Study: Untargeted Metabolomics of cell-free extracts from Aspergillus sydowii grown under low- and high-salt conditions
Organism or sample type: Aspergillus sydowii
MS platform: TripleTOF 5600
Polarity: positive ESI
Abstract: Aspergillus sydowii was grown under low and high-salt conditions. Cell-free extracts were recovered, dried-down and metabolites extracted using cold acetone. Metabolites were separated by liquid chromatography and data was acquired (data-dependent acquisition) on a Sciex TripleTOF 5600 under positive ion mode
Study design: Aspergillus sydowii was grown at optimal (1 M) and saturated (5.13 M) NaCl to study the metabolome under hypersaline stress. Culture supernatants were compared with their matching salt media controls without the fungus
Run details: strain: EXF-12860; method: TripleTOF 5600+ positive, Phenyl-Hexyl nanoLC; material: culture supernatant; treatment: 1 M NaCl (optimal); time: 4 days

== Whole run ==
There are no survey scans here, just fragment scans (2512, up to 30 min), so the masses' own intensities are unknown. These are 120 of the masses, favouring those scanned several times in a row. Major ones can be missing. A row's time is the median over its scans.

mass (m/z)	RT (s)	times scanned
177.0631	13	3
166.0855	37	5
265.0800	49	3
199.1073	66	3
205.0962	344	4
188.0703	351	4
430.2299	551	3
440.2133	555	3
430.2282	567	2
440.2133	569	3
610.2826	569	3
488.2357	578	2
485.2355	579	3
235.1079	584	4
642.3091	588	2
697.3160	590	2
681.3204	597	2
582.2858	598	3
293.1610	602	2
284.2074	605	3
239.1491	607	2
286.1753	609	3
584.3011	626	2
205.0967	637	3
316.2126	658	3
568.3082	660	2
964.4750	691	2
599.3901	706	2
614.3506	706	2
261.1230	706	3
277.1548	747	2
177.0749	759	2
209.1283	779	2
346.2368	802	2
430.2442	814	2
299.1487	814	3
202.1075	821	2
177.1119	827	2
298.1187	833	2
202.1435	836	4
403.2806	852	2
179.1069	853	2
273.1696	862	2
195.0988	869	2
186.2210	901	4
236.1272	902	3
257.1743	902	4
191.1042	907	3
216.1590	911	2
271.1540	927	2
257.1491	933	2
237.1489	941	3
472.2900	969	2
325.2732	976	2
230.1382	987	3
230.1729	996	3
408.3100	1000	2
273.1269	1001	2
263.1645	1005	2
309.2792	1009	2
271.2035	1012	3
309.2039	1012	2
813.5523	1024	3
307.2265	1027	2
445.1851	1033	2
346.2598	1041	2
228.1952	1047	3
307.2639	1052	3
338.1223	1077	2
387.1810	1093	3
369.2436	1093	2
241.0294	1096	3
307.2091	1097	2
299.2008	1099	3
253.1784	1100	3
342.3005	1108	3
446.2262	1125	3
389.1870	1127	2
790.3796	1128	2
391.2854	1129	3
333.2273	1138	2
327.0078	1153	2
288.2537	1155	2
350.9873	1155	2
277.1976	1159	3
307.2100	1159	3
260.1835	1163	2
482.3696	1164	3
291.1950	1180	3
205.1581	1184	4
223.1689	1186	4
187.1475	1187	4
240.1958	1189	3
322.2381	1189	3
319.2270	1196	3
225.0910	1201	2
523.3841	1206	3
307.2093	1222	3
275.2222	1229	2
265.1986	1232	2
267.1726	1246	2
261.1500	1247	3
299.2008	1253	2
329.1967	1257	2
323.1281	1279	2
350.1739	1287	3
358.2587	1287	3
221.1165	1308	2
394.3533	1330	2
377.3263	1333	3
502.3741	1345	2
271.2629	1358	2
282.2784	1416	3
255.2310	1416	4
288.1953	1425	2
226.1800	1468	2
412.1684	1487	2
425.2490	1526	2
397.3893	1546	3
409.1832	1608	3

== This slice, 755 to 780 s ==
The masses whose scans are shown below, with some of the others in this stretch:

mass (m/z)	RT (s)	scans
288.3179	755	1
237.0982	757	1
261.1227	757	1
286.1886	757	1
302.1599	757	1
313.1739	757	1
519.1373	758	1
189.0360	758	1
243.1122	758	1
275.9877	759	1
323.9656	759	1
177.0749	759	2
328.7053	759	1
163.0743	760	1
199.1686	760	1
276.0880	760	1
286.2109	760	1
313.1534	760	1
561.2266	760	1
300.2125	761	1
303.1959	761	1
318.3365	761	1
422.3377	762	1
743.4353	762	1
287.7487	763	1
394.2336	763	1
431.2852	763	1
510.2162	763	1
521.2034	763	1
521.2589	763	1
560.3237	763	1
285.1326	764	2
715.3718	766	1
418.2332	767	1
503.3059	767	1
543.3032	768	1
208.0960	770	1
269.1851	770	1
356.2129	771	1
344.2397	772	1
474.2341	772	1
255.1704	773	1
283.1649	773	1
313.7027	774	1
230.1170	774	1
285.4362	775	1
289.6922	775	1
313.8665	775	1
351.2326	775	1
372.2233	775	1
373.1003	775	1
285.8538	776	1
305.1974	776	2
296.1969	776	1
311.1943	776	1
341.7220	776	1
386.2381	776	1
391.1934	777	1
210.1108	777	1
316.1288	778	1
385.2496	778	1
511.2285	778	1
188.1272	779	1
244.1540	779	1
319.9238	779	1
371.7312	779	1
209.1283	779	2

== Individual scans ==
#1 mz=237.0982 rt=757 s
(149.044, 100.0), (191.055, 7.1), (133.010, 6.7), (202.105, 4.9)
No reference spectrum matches. Candidate ion formulas, none certain: C10H21O2S2+, score 0.14.

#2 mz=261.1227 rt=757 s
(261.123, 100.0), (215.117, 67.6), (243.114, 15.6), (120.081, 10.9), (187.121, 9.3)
C14H17N2O3+; most likely C14H16N2O3 as [M+H]+. No structure assigned. Estimated probability 0.85.
Possible structures for C14H16N2O3 [M+H]+ (probability): O=C(NC(Cc1ccccc1)C(=O)O)C1=NCCC1 (in silico) (7%) | C#CCNCC(=O)NC(Cc1ccccc1)C(=O)O (7%) | none of these (86%)
Peaks: 120.081 C8H10N+ | 215.117 C13H15N2O+ (CH2O2 lost) | 243.114 C14H15N2O2+ (H2O lost) | 261.123 C14H17N2O3+ precursor

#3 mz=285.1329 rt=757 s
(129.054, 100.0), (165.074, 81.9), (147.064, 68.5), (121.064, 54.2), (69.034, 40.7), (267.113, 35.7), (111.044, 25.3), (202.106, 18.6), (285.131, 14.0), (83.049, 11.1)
C14H21O6+; most likely C14H20O6 as [M+H]+. No structure assigned. Estimated probability 0.98.
Peaks: 69.034 C4H5O+ | 83.049 C5H7O+ | 111.044 C6H7O2+ | 121.064 C8H9O+ | 129.054 C6H9O3+ | 147.064 C6H11O4+ | 285.131 C14H21O6+ precursor

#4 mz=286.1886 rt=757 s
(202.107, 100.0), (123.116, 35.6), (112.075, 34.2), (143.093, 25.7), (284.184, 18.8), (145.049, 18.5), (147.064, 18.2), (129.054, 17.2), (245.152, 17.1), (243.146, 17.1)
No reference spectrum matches. No confident formula.

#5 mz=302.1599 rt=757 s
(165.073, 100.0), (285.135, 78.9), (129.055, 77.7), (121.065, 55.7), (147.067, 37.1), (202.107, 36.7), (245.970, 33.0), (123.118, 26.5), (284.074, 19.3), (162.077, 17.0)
Composition C14H24NO6+; not identified further. This scan alone may not settle the call. Estimated probability 0.96.
Peaks: 121.065 C8H9O+ | 123.118 C9H15+ | 129.055 C6H9O3+ | 147.067 C6H11O4+ | 162.077 C6H12NO4+ | 202.107 C9H16NO4+ | 285.135 C14H21O6+ (NH3 lost)

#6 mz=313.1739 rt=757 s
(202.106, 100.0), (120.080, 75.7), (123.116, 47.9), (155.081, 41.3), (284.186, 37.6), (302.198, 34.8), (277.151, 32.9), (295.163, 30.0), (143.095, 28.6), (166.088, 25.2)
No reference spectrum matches. Candidate ion formulas, none certain: C15H25N2O5+, score 0.40. Neutral losses: H2O to 295.163, 2 H2O to 277.151.

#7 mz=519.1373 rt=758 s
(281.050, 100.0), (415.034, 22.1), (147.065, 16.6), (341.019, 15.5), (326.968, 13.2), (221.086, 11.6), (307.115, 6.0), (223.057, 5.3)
Reads as siloxane background ion. Estimated probability 0.95.

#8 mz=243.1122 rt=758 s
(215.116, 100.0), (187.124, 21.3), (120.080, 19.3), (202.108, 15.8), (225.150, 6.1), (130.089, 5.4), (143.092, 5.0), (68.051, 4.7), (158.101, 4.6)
Elutes with scan 2, and the two masses fit one molecule, C14H16N2O3, as [M+H]+ there and [M+H-H2O]+ here. The ion is then C14H15N2O2+.
Peaks: 68.051 C4H6N+ | 120.080 C8H10N+ | 187.124 C12H15N2+ (C2O2 lost) | 215.116 C13H15N2O+ (CO lost)

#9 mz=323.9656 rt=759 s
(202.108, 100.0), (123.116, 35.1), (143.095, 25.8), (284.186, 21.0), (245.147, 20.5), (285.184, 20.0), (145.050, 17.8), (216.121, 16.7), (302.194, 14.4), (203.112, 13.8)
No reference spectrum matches. No confident formula.

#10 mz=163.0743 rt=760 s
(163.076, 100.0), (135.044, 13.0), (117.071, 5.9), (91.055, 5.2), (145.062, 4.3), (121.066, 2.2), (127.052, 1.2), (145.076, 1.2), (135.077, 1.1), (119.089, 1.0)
Composition C10H11O2+; not identified further. Estimated probability 1.00.
Peaks: 91.055 C7H7+ (C3H4O2 lost) | 117.071 C9H9+ (CH2O2 lost) | 121.066 C8H9O+ (C2H2O lost) | 135.044 C8H7O2+ (C2H4 lost) | 163.076 C10H11O2+ precursor

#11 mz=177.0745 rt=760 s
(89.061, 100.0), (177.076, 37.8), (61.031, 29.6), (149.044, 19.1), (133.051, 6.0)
C7H13O5+; most likely C7H12O5 as [M+H]+. No structure assigned. Estimated probability 0.76.
Peaks: 89.061 C4H9O2+ (C3H4O3 lost) | 133.051 C5H9O4+ (C2H4O lost) | 149.044 C5H9O5+ (C2H4 lost) | 177.076 C7H13O5+ precursor

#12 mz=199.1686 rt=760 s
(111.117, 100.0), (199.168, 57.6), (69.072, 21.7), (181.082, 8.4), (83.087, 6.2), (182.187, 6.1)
Composition C12H23O2+; not identified further. Estimated probability 0.92.
Peaks: 83.087 C6H11+ | 111.117 C8H15+ (C4H8O2 lost) | 199.168 C12H23O2+ precursor

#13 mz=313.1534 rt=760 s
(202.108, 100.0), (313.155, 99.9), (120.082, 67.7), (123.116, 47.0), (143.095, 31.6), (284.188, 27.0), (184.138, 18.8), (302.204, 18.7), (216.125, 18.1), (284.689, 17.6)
Composition C18H21N2O3+; not identified further.

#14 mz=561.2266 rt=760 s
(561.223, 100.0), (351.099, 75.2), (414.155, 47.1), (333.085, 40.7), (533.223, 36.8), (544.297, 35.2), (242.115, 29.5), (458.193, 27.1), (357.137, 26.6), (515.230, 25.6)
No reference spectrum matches. Candidate ion formulas, none certain: C28H37N2O8S+, score 0.12.

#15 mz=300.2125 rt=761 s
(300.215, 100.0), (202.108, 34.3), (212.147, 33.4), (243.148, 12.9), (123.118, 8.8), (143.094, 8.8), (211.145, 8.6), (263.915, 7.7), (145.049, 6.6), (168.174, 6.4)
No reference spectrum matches. No confident formula. By mass alone: 168.174 C11H22N+, 123.118 C9H15+.

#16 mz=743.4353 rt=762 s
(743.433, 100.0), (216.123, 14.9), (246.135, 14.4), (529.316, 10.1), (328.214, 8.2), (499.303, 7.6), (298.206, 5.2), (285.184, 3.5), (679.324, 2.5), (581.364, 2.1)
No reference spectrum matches. No confident formula.

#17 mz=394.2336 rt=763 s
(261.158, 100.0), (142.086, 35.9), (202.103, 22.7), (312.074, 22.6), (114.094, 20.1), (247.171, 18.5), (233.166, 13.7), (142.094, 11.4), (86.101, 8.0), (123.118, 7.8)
Best ion formula, uncertain: C20H32N3O5+. Estimated probability 0.59.
Peaks: 123.118 C9H15+ | 142.086 C7H12NO2+ | 233.166 C14H21N2O+ | 247.171 C16H23O2+ | 261.158 C15H21N2O2+

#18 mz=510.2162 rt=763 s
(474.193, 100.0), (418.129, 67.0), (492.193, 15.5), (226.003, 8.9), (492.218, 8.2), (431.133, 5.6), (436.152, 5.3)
Best ion formula, uncertain: C28H32NO8+. Estimated probability 0.57.
Peaks: 474.193 C28H28NO6+ (2 H2O lost)

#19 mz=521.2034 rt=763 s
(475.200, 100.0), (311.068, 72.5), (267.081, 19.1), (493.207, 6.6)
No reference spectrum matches. Candidate ion formulas, none certain: C27H29N4O7+, score 0.09. Neutral losses: CH2O2 to 475.200.

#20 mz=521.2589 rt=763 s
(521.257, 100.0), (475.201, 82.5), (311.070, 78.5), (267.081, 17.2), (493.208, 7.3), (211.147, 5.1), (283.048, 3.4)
Best ion formula, uncertain: C22H42NaO12+. This ion alone may not settle the call. Some main peaks are unassigned, so the spectrum may be mixed.

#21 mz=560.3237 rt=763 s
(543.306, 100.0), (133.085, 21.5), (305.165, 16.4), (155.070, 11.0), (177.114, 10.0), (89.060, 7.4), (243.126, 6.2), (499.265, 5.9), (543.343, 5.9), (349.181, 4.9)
Best ion formula, uncertain: C24H50NO13+. Estimated probability 0.54.
Peaks: 89.060 C4H9O2+ | 133.085 C6H13O3+ | 155.070 C8H11O3+ | 177.114 C8H17O4+ | 543.306 C24H47O13+ (NH3 lost)

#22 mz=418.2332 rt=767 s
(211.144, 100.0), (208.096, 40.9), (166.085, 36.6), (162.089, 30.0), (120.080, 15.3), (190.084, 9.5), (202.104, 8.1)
C22H32N3O5+; most likely C22H31N3O5 as [M+H]+. No structure assigned. Estimated probability 0.84.
Peaks: 120.080 C8H10N+ | 208.096 C11H14NO3+ | 211.144 C11H19N2O2+

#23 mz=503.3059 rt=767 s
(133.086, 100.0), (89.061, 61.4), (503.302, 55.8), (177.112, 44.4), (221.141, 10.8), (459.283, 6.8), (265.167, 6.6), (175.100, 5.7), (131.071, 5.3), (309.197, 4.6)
Level 3: C22H46O12 | [M+H]+ | undecaethylene glycol or isomer | OCCOCCOCCOCCOCCOCCOCCOCCOCCOCCOCCO. Class: Organic oxygen compounds > Organooxygen compounds.
Peaks: 89.061 C4H9O2+ | 131.071 C6H11O3+ | 133.086 C6H13O3+ | 177.112 C8H17O4+ | 221.141 C10H21O5+ | 265.167 C12H25O6+ | 459.283 C20H43O11+ (C2H4O lost) | 503.302 C22H47O12+ precursor

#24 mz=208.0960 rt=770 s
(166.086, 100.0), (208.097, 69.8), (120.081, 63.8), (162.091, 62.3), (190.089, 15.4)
C11H13NO3, seen as [M+H]+. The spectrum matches N-acetylphenylalanine, CC(=O)NC(Cc1ccccc1)C(=O)O (MSI level 2).
Peaks: 120.081 C8H10N+ phenylalanine immonium | 162.091 C10H12NO+ (CH2O2 lost) | 166.086 C9H12NO2+ (C2H2O lost) | 208.097 C11H14NO3+ precursor

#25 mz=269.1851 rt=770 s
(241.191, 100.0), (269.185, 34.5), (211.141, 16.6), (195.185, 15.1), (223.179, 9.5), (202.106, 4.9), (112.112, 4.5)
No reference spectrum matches. Candidate ion formulas, none certain: C14H25N2O3+, score 0.90. The first would be C14H24N2O3 as [M+H]+. If C14H25N2O3+: assigned product ions: 241.191 C13H25N2O2+, 223.179 C13H23N2O+, 195.185 C12H23N2+, 112.112 C7H14N+. Neutral losses: CO to 241.191, C2H2O3 to 195.185.

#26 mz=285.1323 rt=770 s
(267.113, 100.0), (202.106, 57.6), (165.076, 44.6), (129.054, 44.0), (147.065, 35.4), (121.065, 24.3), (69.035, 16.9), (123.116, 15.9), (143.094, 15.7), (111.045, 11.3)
C14H21O6+; most likely C14H20O6 as [M+H]+. No structure assigned. This scan alone may not settle the call. Estimated probability 0.91.
Peaks: 69.035 C4H5O+ | 111.045 C6H7O2+ | 121.065 C8H9O+ | 123.116 C9H15+ | 129.054 C6H9O3+ | 147.065 C6H11O4+ | 165.076 C6H13O5+

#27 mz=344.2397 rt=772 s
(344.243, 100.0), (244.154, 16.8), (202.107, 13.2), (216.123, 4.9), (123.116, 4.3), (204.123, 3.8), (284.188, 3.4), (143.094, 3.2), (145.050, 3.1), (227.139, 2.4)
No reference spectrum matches. Candidate ion formulas, none certain: C18H34NO5+, score 0.10.

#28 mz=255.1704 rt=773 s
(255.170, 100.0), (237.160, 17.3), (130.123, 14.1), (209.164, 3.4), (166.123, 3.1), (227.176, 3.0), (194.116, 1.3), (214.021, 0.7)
C13H23N2O3+; most likely C13H22N2O3 as [M+H]+. No structure assigned. Estimated probability 0.77. Likely class: Carboxylic acids and derivatives.
Peaks: 130.123 C7H16NO+ | 166.123 C10H16NO+ (C3H7NO2 lost) | 194.116 C11H16NO2+ (C2H7NO lost) | 209.164 C12H21N2O+ (CH2O2 lost) | 227.176 C12H23N2O2+ (CO lost) | 237.160 C13H21N2O2+ (H2O lost) | 255.170 C13H23N2O3+ precursor

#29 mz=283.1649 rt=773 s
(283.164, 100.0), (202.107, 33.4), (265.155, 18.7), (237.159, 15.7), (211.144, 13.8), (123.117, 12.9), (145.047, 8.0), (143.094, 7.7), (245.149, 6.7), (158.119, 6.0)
Best ion formula, uncertain: C14H23N2O4+. Estimated probability 0.55.
Peaks: 123.117 C9H15+ | 158.119 C8H16NO2+ | 202.107 C9H16NO4+ (C5H7N lost) | 211.144 C11H19N2O2+ (C3H4O2 lost) | 237.159 C13H21N2O2+ (CH2O2 lost) | 245.149 C11H21N2O4+ (C3H2 lost) | 265.155 C14H21N2O3+ (H2O lost) | 283.164 C14H23N2O4+ precursor

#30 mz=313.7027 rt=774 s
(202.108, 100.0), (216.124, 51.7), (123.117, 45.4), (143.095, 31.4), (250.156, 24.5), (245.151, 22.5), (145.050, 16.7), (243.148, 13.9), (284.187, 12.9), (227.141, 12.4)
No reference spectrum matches. No confident formula.

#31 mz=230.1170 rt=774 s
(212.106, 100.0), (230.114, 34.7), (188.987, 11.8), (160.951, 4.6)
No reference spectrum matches. Candidate ion formulas, none certain: C14H16NO2+, score 0.93. The first would be C14H15NO2 as [M+H]+. Neutral losses: H2O to 212.106.

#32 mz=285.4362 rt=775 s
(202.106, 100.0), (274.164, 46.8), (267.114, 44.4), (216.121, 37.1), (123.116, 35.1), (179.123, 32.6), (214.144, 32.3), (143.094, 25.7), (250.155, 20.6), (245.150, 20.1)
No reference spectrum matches. No confident formula.

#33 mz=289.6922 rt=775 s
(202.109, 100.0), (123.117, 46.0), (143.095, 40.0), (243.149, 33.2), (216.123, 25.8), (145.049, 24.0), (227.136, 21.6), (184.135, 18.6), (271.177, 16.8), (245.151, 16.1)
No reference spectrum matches. No confident formula.

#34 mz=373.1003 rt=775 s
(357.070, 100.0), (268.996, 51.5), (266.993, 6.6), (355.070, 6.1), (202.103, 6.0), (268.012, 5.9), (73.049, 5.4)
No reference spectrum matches. Candidate ion formulas, none certain: C14H21N4O4S2+, score 0.27.

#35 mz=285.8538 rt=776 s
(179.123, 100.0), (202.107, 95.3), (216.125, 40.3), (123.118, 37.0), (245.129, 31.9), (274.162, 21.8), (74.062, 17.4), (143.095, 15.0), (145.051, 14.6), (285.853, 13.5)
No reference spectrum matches. No confident formula. By mass alone: 74.062 C3H8NO+.

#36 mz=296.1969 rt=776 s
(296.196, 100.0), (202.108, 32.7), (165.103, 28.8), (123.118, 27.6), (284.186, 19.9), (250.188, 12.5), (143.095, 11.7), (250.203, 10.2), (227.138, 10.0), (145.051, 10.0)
Composition C15H26N3O3+; not identified further. This ion alone may not settle the call. Estimated probability 0.95.
Peaks: 123.118 C9H15+ | 165.103 C9H13N2O+ | 227.138 C11H19N2O3+ (C4H7N lost) | 296.196 C15H26N3O3+ precursor

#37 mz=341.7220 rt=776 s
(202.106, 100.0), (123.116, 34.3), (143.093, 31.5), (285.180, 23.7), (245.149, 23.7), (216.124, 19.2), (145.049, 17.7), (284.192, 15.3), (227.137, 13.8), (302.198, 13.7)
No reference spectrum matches. No confident formula.

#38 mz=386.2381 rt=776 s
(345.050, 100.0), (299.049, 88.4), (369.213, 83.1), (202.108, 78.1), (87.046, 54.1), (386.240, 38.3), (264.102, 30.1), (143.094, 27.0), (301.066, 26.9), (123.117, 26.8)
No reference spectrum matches. No confident formula. Neutral losses: NH3 to 369.213. By mass alone: 123.117 C9H15+.

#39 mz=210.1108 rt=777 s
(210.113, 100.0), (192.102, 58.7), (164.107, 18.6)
C11H16NO3+; most likely C11H15NO3 as [M+H]+. No structure assigned. Estimated probability 0.96.
Peaks: 164.107 C10H14NO+ (CH2O2 lost) | 192.102 C11H14NO2+ (H2O lost) | 210.113 C11H16NO3+ precursor

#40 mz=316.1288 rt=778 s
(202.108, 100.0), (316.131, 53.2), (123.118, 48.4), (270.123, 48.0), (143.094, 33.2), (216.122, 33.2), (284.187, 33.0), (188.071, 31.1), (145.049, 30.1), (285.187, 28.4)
Best ion formula, uncertain: C16H18N3O4+.

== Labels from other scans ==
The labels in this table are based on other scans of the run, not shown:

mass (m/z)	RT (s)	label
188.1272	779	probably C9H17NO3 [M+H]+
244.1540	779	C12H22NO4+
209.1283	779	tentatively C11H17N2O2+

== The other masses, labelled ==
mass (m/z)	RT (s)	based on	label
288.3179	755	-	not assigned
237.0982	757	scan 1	not assigned
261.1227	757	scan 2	probably C14H16N2O3 [M+H]+
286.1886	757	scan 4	not assigned
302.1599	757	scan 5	probably C14H24NO6+
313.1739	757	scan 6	not assigned
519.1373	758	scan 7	probably a siloxane background ion
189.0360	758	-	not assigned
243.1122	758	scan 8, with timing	probably [M+H-H2O]+ of the molecule that gives 261.1227 (C14H16N2O3)
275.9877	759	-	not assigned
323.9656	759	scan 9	not assigned
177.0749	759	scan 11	probably C7H12O5 [M+H]+
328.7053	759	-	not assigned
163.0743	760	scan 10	C10H11O2+
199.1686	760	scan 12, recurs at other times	C12H23O2+ (perhaps background, or a peak's tail)
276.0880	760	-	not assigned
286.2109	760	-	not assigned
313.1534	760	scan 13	probably C18H21N2O3+
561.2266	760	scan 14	not assigned
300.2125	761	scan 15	not assigned
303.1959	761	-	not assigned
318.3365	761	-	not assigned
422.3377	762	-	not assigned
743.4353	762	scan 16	not assigned
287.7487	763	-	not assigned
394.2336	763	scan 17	tentatively C20H32N3O5+
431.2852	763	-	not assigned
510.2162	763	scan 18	tentatively C28H32NO8+
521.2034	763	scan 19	not assigned
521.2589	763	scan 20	tentatively C22H42NaO12+ (the spectrum may be mixed)
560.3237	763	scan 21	tentatively C24H50NO13+
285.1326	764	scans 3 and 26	probably C14H20O6 [M+H]+
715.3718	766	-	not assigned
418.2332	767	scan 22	probably C22H31N3O5 [M+H]+
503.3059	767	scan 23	tentatively undecaethylene glycol or an isomer, C22H46O12 [M+H]+, usually a lab contaminant
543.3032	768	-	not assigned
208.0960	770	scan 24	putatively N-acetylphenylalanine, C11H13NO3 [M+H]+
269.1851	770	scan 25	not assigned
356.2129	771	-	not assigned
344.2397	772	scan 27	not assigned
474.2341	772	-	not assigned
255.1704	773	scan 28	probably C13H22N2O3 [M+H]+
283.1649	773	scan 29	tentatively C14H23N2O4+
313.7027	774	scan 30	not assigned
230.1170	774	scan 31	not assigned
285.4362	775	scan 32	not assigned
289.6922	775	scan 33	not assigned
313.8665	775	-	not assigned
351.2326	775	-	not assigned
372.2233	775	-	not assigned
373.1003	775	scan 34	not assigned
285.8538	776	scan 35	not assigned
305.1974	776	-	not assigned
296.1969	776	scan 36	probably C15H26N3O3+
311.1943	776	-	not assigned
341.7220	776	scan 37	not assigned
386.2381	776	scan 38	not assigned
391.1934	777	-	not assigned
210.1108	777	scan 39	probably C11H15NO3 [M+H]+
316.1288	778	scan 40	tentatively C16H18N3O4+
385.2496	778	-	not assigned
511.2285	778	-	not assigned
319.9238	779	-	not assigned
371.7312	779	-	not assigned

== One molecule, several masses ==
- At 757 s, 2 masses probably come from one molecule, C14H16N2O3: 261.1227 [M+H]+ and 243.1122 [M+H-H2O]+.